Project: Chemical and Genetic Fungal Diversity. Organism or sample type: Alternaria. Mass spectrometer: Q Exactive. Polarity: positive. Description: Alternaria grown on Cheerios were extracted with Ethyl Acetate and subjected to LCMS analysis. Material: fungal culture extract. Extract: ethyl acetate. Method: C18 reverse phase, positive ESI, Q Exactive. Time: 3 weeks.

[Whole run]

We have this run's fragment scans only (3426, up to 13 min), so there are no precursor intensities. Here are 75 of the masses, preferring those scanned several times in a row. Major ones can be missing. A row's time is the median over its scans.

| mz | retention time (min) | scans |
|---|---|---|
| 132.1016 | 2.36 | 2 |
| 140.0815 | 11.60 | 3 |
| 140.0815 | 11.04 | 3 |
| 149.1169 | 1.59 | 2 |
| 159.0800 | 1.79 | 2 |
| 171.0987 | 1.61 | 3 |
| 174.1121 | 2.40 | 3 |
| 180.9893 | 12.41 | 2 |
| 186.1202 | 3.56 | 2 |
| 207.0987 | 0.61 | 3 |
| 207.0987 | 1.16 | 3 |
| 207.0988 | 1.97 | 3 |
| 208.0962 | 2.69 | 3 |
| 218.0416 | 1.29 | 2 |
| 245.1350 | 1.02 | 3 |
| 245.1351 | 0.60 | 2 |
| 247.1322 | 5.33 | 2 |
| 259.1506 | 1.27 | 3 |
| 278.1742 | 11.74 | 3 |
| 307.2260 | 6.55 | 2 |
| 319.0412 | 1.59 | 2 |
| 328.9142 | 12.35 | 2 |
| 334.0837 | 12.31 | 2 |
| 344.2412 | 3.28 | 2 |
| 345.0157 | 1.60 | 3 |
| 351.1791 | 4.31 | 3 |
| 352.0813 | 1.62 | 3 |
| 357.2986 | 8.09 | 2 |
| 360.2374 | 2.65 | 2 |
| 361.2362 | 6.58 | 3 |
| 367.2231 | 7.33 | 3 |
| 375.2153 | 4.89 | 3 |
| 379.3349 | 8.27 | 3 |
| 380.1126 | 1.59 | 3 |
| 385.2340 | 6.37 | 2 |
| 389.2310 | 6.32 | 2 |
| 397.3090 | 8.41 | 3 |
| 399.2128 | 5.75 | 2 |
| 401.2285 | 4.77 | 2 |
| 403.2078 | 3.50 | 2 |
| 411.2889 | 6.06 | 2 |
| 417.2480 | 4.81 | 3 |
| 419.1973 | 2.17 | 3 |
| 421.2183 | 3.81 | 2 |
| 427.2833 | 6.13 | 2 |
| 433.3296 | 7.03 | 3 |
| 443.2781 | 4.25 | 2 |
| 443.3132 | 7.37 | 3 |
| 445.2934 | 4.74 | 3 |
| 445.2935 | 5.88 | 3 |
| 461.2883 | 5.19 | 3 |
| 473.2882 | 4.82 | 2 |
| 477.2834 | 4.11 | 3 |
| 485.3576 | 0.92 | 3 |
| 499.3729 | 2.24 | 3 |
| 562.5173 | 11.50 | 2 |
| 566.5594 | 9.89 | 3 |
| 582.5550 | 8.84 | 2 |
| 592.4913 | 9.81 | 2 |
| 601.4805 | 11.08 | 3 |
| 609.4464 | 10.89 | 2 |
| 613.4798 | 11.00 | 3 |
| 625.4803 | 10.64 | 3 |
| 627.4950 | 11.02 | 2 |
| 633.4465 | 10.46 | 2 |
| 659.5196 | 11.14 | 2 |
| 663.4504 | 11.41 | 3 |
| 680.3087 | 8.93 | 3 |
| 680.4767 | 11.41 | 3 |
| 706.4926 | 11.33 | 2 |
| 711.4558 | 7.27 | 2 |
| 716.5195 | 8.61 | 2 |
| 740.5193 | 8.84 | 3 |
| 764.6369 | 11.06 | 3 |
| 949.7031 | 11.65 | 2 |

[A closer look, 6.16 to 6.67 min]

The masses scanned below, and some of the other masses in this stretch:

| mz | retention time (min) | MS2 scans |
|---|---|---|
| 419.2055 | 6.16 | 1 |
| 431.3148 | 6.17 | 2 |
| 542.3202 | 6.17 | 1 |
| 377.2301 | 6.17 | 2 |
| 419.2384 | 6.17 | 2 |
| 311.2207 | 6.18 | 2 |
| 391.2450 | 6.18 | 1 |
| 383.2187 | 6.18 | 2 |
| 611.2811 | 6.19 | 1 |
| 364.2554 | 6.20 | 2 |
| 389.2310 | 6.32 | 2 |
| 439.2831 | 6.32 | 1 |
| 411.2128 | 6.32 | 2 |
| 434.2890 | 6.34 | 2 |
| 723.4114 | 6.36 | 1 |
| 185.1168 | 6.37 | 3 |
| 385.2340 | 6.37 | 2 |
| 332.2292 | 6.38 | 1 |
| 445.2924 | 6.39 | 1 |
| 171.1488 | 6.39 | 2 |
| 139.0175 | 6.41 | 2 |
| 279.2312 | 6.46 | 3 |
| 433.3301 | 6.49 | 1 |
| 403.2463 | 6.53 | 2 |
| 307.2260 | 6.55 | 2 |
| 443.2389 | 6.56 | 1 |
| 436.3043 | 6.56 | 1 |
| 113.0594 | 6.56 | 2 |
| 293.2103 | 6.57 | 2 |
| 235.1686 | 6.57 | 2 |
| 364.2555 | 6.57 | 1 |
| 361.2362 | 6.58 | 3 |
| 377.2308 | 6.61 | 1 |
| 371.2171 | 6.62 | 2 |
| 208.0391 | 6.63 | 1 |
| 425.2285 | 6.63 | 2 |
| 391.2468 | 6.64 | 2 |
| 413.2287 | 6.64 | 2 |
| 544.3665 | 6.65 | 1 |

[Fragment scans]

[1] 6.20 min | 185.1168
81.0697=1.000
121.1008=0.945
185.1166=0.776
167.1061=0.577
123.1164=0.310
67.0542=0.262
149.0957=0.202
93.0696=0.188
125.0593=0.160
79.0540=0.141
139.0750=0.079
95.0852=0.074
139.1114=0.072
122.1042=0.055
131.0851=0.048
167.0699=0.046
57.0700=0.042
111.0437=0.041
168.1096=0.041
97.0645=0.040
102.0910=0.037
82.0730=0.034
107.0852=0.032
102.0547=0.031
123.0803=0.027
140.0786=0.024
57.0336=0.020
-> Ion C10H17O3+, likely [M+H]+ of C10H16O3; structure open. (p = 0.94).
Annotated peaks:
57.0700 C4H9+ loss of C6H8O3
67.0542 C5H7+ loss of C5H10O3
79.0540 C6H7+ loss of C4H10O3
81.0697 C6H9+ loss of C4H8O3
93.0696 C7H9+ loss of C3H8O3
95.0852 C7H11+ loss of C3H6O3
97.0645 C6H9O+ loss of C4H8O2
111.0437 C6H7O2+ loss of C4H10O
123.1164 C9H15+ loss of CH2O3
125.0593 C7H9O2+ loss of C3H8O
131.0851 C10H11+ loss of 3 H2O
139.0750 C8H11O2+ loss of C2H6O
139.1114 C9H15O+ loss of CH2O2
149.0957 C10H13O+ loss of 2 H2O
167.1061 C10H15O2+ loss of H2O
185.1166 precursor

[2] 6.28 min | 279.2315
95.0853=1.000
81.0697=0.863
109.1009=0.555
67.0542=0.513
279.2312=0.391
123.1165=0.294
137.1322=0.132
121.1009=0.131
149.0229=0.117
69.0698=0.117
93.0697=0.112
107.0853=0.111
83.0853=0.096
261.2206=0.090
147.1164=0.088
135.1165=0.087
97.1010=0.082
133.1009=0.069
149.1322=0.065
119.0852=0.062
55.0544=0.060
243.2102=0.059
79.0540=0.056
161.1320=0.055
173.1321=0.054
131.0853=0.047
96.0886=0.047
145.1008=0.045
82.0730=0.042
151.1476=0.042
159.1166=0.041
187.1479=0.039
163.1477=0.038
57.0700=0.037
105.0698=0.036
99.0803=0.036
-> Ion formula C18H31O2+; adduct and structure open. (p = 1.00).
Annotated peaks:
55.0544 C4H7+
67.0542 C5H7+
69.0698 C5H9+
79.0540 C6H7+
81.0697 C6H9+ loss of C12H22O2
83.0853 C6H11+ loss of C12H20O2
93.0697 C7H9+ loss of C11H22O2
95.0853 C7H11+ loss of C11H20O2
97.1010 C7H13+ loss of C11H18O2
107.0853 C8H11+ loss of C10H20O2
109.1009 C8H13+ loss of C10H18O2
119.0852 C9H11+ loss of C9H20O2
123.1165 C9H15+ loss of C9H16O2
131.0853 C10H11+
133.1009 C10H13+ loss of C8H18O2
135.1165 C10H15+ loss of C8H16O2
137.1322 C10H17+ loss of C8H14O2
145.1008 C11H13+
147.1164 C11H15+ loss of C7H16O2
149.1322 C11H17+ loss of C7H14O2
151.1476 C11H19+ loss of C7H12O2
161.1320 C12H17+ loss of C6H14O2
243.2102 C18H27+ loss of 2 H2O
261.2206 C18H29O+ loss of H2O
279.2312 precursor

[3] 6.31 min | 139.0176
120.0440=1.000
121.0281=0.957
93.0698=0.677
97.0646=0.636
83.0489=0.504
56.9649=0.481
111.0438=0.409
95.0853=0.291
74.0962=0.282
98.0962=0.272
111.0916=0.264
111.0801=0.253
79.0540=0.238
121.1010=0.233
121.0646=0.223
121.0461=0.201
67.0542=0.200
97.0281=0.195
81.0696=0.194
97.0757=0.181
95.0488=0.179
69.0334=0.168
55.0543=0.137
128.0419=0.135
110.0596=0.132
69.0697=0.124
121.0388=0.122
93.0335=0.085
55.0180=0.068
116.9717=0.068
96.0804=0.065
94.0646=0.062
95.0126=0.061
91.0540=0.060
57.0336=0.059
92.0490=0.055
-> Reads as calcium adduct ion (CaC4H7N2O+). A better scan would help confirm this. (p = 0.77)

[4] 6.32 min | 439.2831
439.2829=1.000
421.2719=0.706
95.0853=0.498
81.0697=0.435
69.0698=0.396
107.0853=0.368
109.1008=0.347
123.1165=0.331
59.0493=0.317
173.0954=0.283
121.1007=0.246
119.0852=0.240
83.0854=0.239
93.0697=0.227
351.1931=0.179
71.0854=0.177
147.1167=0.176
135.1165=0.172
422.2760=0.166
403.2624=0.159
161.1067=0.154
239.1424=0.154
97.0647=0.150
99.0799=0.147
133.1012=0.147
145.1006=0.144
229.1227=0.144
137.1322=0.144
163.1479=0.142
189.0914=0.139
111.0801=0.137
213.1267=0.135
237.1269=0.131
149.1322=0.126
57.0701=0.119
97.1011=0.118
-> Ion formula C28H39O4+; adduct and structure open. (p = 0.99).
Annotated peaks:
57.0701 C4H9+
59.0493 C3H7O+
69.0698 C5H9+
71.0854 C5H11+
81.0697 C6H9+
83.0854 C6H11+
93.0697 C7H9+
95.0853 C7H11+
97.0647 C6H9O+
97.1011 C7H13+
99.0799 C6H11O+
107.0853 C8H11+
109.1008 C8H13+
111.0801 C7H11O+
119.0852 C9H11+
123.1165 C9H15+
133.1012 C10H13+
135.1165 C10H15+
137.1322 C10H17+
145.1006 C11H13+
147.1167 C11H15+
149.1322 C11H17+
163.1479 C12H19+
173.0954 C12H13O+
189.0914 C12H13O2+
213.1267 C15H17O+
229.1227 C15H17O2+
237.1269 C17H17O+
239.1424 C17H19O+
403.2624 C28H35O2+ loss of 2 H2O
421.2719 C28H37O3+ loss of H2O
439.2829 precursor

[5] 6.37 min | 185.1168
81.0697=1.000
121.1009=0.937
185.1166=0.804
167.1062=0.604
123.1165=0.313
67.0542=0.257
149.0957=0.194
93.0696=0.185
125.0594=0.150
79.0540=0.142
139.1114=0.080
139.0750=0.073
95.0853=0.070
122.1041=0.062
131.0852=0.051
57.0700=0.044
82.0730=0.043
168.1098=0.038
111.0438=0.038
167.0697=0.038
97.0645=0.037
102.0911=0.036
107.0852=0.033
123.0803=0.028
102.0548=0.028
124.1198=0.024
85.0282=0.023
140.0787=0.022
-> Ion C10H17O3+, likely [M+H]+ of C10H16O3; structure open. (p = 0.94).
Annotated peaks:
57.0700 C4H9+ loss of C6H8O3
67.0542 C5H7+ loss of C5H10O3
79.0540 C6H7+ loss of C4H10O3
81.0697 C6H9+ loss of C4H8O3
93.0696 C7H9+ loss of C3H8O3
95.0853 C7H11+ loss of C3H6O3
123.1165 C9H15+ loss of CH2O3
125.0594 C7H9O2+ loss of C3H8O
131.0852 C10H11+ loss of 3 H2O
139.0750 C8H11O2+ loss of C2H6O
139.1114 C9H15O+ loss of CH2O2
149.0957 C10H13O+ loss of 2 H2O
167.1062 C10H15O2+ loss of H2O
185.1166 precursor

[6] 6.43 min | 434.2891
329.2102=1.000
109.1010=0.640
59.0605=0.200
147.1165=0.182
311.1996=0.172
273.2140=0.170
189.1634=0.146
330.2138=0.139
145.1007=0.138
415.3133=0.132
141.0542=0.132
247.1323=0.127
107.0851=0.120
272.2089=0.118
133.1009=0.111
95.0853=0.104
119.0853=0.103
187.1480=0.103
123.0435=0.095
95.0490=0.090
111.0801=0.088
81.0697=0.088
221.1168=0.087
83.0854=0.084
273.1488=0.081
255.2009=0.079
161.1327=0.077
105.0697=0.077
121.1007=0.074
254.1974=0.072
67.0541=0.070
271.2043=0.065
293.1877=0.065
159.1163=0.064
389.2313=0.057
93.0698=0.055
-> Ion C25H40NO5+, likely [M+NH4]+ of C25H36O5; structure open. (p = 0.83).
Annotated peaks:
67.0541 C5H7+
81.0697 C6H9+
83.0854 C6H11+
93.0698 C7H9+
95.0490 C6H7O+
95.0853 C7H11+
105.0697 C8H9+
107.0851 C8H11+
109.1010 C8H13+
111.0801 C7H11O+
119.0853 C9H11+
123.0435 C7H7O2+
133.1009 C10H13+
141.0542 C7H9O3+
145.1007 C11H13+
147.1165 C11H15+
159.1163 C12H15+
161.1327 C12H17+
187.1480 C14H19+
189.1634 C14H21+
221.1168 C13H17O3+
247.1323 C15H19O3+ loss of C10H21NO2
271.2043 C19H27O+ loss of C6H13NO4
273.1488 C17H21O3+ loss of C8H19NO2
329.2102 C21H29O3+ loss of C4H11NO2
389.2313 C23H33O5+ loss of C2H7N

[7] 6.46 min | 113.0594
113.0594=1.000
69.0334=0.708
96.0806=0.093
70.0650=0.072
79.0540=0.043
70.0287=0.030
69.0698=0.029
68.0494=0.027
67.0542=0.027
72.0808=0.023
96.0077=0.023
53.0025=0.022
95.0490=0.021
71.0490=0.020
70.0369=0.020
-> Fragments with one fitting formula: 79.0540 C6H7+, 69.0334 C4H5O+. No confident formula. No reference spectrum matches.

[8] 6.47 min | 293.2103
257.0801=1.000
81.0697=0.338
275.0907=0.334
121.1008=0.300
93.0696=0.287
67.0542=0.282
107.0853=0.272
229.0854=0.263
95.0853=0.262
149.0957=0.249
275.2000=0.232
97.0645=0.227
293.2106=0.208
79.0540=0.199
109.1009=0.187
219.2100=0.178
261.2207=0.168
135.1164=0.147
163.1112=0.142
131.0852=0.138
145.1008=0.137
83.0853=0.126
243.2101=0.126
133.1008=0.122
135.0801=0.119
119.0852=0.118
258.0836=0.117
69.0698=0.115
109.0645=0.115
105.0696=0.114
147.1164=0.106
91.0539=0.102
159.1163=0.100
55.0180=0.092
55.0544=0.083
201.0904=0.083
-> Ion formula C18H29O3+; adduct and structure open. (p = 1.00).
Annotated peaks:
55.0180 C3H3O+
55.0544 C4H7+
67.0542 C5H7+
69.0698 C5H9+
79.0540 C6H7+
81.0697 C6H9+
83.0853 C6H11+
91.0539 C7H7+
93.0696 C7H9+
95.0853 C7H11+ loss of C11H18O3
97.0645 C6H9O+ loss of C12H20O2
105.0696 C8H9+ loss of C10H20O3
107.0853 C8H11+ loss of C10H18O3
109.0645 C7H9O+ loss of C11H20O2
109.1009 C8H13+ loss of C10H16O3
119.0852 C9H11+ loss of C9H18O3
131.0852 C10H11+ loss of C8H18O3
133.1008 C10H13+ loss of C8H16O3
135.0801 C9H11O+ loss of C9H18O2
135.1164 C10H15+ loss of C8H14O3
145.1008 C11H13+ loss of C7H16O3
147.1164 C11H15+ loss of C7H14O3
149.0957 C10H13O+ loss of C8H16O2
159.1163 C12H15+ loss of C6H14O3
163.1112 C11H15O+ loss of C7H14O2
219.2100 C16H27+ loss of C2H2O3
275.2000 C18H27O2+ loss of H2O
293.2106 precursor

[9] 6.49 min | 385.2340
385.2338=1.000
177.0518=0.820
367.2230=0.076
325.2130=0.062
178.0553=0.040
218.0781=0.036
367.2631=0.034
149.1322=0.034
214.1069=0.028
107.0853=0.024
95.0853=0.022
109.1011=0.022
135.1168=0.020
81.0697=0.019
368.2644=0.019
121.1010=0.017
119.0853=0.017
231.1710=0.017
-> Ion C22H34NaO4+, likely [M+Na]+ of C22H34O4; structure open. (p = 0.89).
Candidates for C22H34O4 [M+Na]+, with the chance of each:
Bicycloalternarene 5, COC1CCC(=O)C(CC2C(C(C)=CCC=C(C)C)CCC2(C)O)=C1O, p=7%
Tricycloalternarene 11b, COC1CCC2=C(CC3C(C(C)CCCC(C)CO)=CCC3(C)O2)C1=O, p=5%
Tricycloalternarene 11a, COC1CCC(=O)C2=C1OC1(C)CC=C(C(C)CCCC(C)CO)C1C2, p=3%
not listed, p=85%
Annotated peaks:
149.1322 C11H17+
177.0518 C8H10NaO3+
325.2130 C20H30NaO2+ loss of C2H4O2
367.2230 C22H32NaO3+ loss of H2O
385.2338 precursor

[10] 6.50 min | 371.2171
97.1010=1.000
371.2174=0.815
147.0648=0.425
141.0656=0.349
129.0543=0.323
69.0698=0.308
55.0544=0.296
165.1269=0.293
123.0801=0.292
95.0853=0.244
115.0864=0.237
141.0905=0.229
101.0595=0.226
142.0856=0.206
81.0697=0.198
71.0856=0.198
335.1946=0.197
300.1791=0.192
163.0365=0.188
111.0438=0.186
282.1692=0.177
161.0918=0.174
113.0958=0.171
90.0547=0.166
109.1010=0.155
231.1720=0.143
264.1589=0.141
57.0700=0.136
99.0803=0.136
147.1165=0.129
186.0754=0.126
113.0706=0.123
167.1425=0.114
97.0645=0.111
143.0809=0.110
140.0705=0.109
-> Ion C21H32NaO4+, likely [M+Na]+ of C21H32O4; structure open. A better scan would help confirm this. (p = 0.80).
Annotated peaks:
55.0544 C4H7+
57.0700 C4H9+
69.0698 C5H9+
71.0856 C5H11+
81.0697 C6H9+
95.0853 C7H11+
97.0645 C6H9O+
97.1010 C7H13+
99.0803 C6H11O+
101.0595 C5H9O2+
109.1010 C8H13+
111.0438 C6H7O2+
113.0958 C7H13O+
123.0801 C8H11O+
129.0543 C6H9O3+
141.0905 C8H13O2+
147.0648 C6H11O4+
147.1165 C11H15+
163.0365 C7H8NaO3+
165.1269 C11H17O+
167.1425 C11H19O+
231.1720 C14H24NaO+ loss of C7H8O3
371.2174 precursor

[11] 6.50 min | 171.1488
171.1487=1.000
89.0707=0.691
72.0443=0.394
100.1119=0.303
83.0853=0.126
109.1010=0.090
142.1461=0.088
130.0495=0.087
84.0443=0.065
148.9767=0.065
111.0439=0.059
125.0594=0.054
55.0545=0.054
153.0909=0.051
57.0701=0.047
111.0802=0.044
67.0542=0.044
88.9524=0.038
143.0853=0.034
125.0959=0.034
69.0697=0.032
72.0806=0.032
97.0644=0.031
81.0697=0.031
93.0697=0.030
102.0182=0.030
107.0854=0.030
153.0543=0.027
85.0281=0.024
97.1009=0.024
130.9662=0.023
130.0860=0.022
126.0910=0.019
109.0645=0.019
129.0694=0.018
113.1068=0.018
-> Ion C9H19N2O+, likely [M+H]+ of C9H18N2O; structure open. (p = 0.89).
Candidates for C9H18N2O [M+H]+, with the chance of each:
3-Cyclohexyl-1,1-dimethylurea, CN(C)C(=O)NC1CCCCC1, p=16%
not listed, p=84%
Annotated peaks:
55.0545 C4H7+ loss of C5H12N2O
57.0701 C4H9+ loss of C5H10N2O
67.0542 C5H7+ loss of C4H12N2O
69.0697 C5H9+ loss of C4H10N2O
72.0443 C3H6NO+ loss of C6H13N
72.0806 C4H10N+ loss of C5H9NO
81.0697 C6H9+ loss of C3H10N2O
83.0853 C6H11+ loss of C3H8N2O
84.0443 C4H6NO+ loss of C5H13N
89.0707 C3H9N2O+ loss of C6H10
93.0697 C7H9+
97.0644 C6H9O+ loss of C3H10N2
100.1119 C6H14N+ loss of C3H5NO
107.0854 C8H11+
109.1010 C8H13+ loss of CH6N2O
111.0802 C7H11O+ loss of C2H8N2
125.0959 C8H13O+ loss of CH6N2
171.1487 precursor

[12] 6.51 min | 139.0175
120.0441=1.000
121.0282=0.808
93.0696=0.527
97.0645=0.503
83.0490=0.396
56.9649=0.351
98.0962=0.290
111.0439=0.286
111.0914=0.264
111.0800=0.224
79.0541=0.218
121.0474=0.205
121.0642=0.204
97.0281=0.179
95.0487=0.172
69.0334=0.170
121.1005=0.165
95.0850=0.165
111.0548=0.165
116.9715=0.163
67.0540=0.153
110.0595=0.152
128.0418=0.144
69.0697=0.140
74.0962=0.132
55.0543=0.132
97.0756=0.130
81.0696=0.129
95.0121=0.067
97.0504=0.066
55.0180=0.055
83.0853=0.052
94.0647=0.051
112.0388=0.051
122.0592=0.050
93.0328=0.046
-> Reads as calcium adduct ion (CaC4H7N2O+). A better scan would help confirm this. (p = 0.77)

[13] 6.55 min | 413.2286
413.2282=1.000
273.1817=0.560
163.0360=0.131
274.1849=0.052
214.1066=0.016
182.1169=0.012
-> Tentatively Tricycloalternarene D, CC(=O)COC(C)CCCC(C)C1=CCC2(C)OC3=C(CC12)C(=O)C(O)CC3 or a related isomer (C23H34O5, [M+Na]+). (p = 0.51).
Candidates for C23H34O5 [M+Na]+, with the chance of each:
Tricycloalternarene D, CC(=O)COC(C)CCCC(C)C1=CCC2(C)OC3=C(CC12)C(=O)C(O)CC3, p=42%
CC(=O)OCC(C)CCCC(C)C1=CCC2(C)OC3=C(CC12)C(=O)C(O)CC3, p=10%
not listed, p=48%
Annotated peaks:
163.0360 C7H8NaO3+
273.1817 C16H26NaO2+ loss of C7H8O3
413.2282 precursor

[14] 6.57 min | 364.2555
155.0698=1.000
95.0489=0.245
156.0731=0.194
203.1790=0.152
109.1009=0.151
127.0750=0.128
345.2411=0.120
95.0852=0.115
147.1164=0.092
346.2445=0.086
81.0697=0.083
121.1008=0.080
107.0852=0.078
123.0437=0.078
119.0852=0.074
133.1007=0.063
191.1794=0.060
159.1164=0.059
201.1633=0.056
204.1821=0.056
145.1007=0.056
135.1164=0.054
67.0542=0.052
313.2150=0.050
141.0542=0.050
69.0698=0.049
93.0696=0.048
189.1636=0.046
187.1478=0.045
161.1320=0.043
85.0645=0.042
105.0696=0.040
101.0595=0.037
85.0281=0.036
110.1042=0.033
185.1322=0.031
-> Best ion formula, uncertain: C22H35O4+. What was isolated is the M+1 isotope of that ion. (p = 0.72)

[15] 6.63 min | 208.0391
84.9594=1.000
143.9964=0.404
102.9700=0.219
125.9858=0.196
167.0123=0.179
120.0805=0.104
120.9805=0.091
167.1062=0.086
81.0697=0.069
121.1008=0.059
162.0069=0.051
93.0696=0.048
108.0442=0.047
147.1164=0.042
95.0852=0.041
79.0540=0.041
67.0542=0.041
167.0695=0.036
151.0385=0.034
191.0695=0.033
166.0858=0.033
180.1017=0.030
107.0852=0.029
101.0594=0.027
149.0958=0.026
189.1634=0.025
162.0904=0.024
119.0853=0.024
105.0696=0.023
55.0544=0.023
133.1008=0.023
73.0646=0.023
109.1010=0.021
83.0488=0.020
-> Reads as calcium adduct ion (CaC7H10N3O2+). A better scan would help confirm this. (p = 0.79)

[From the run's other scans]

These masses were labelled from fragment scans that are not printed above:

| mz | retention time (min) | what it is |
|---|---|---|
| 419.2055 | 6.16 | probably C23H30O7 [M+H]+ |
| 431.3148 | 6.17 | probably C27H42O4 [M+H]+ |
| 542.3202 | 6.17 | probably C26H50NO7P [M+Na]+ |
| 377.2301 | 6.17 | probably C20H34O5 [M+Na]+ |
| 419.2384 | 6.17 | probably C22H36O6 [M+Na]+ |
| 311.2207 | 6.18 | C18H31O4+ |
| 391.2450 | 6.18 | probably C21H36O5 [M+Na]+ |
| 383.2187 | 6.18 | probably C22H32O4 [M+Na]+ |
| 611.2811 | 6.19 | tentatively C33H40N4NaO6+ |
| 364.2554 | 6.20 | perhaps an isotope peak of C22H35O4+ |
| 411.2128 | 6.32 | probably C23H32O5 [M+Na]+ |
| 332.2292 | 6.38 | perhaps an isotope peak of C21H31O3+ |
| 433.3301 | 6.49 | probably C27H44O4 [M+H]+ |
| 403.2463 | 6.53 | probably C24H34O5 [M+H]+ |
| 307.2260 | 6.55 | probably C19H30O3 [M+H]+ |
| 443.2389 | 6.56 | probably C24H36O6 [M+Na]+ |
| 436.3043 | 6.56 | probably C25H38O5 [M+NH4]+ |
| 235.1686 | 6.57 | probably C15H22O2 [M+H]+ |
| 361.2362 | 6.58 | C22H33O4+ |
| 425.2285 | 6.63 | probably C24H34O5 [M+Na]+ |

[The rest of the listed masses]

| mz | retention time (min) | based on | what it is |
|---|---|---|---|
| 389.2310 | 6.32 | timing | probably [M+H]+ of the molecule that gives 411.2128 (C23H32O5) |
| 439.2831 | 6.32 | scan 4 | C28H39O4+ |
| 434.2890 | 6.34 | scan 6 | probably C25H36O5 [M+NH4]+ |
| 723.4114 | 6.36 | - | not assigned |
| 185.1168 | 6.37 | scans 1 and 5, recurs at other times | probably C10H16O3 [M+H]+ (perhaps background, or a peak's tail) |
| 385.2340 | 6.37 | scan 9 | probably C22H34O4 [M+Na]+ |
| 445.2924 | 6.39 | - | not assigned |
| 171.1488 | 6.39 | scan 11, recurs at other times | probably C9H18N2O [M+H]+ (perhaps background, or a peak's tail) |
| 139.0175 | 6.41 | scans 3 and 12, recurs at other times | probably a calcium adduct ion (perhaps background, or a peak's tail) |
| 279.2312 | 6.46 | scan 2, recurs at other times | C18H31O2+ (perhaps background, or a peak's tail) |
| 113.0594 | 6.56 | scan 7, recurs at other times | not assigned (perhaps background, or a peak's tail) |
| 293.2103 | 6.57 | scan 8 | C18H29O3+ |
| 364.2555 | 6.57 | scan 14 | perhaps an isotope peak of C22H35O4+ |
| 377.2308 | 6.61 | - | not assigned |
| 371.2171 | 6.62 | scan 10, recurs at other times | probably C21H32O4 [M+Na]+ (perhaps background, or a peak's tail) |
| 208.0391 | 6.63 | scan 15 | probably a calcium adduct ion |
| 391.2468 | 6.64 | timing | probably [M+H]+ of the molecule that gives 413.2287 (tentatively Tricycloalternarene D or an isomer) |
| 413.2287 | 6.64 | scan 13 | tentatively Tricycloalternarene D or an isomer, C23H34O5 [M+Na]+ |
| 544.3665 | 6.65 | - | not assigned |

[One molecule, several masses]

- At 6.32 min, 2 masses probably come from one molecule, C23H32O5: 411.2128 [M+Na]+ and 389.2310 [M+H]+.
- At 6.64 min, 2 masses probably come from one molecule, tentatively Tricycloalternarene D or an isomer (C23H34O5): 413.2287 [M+Na]+ and 391.2468 [M+H]+.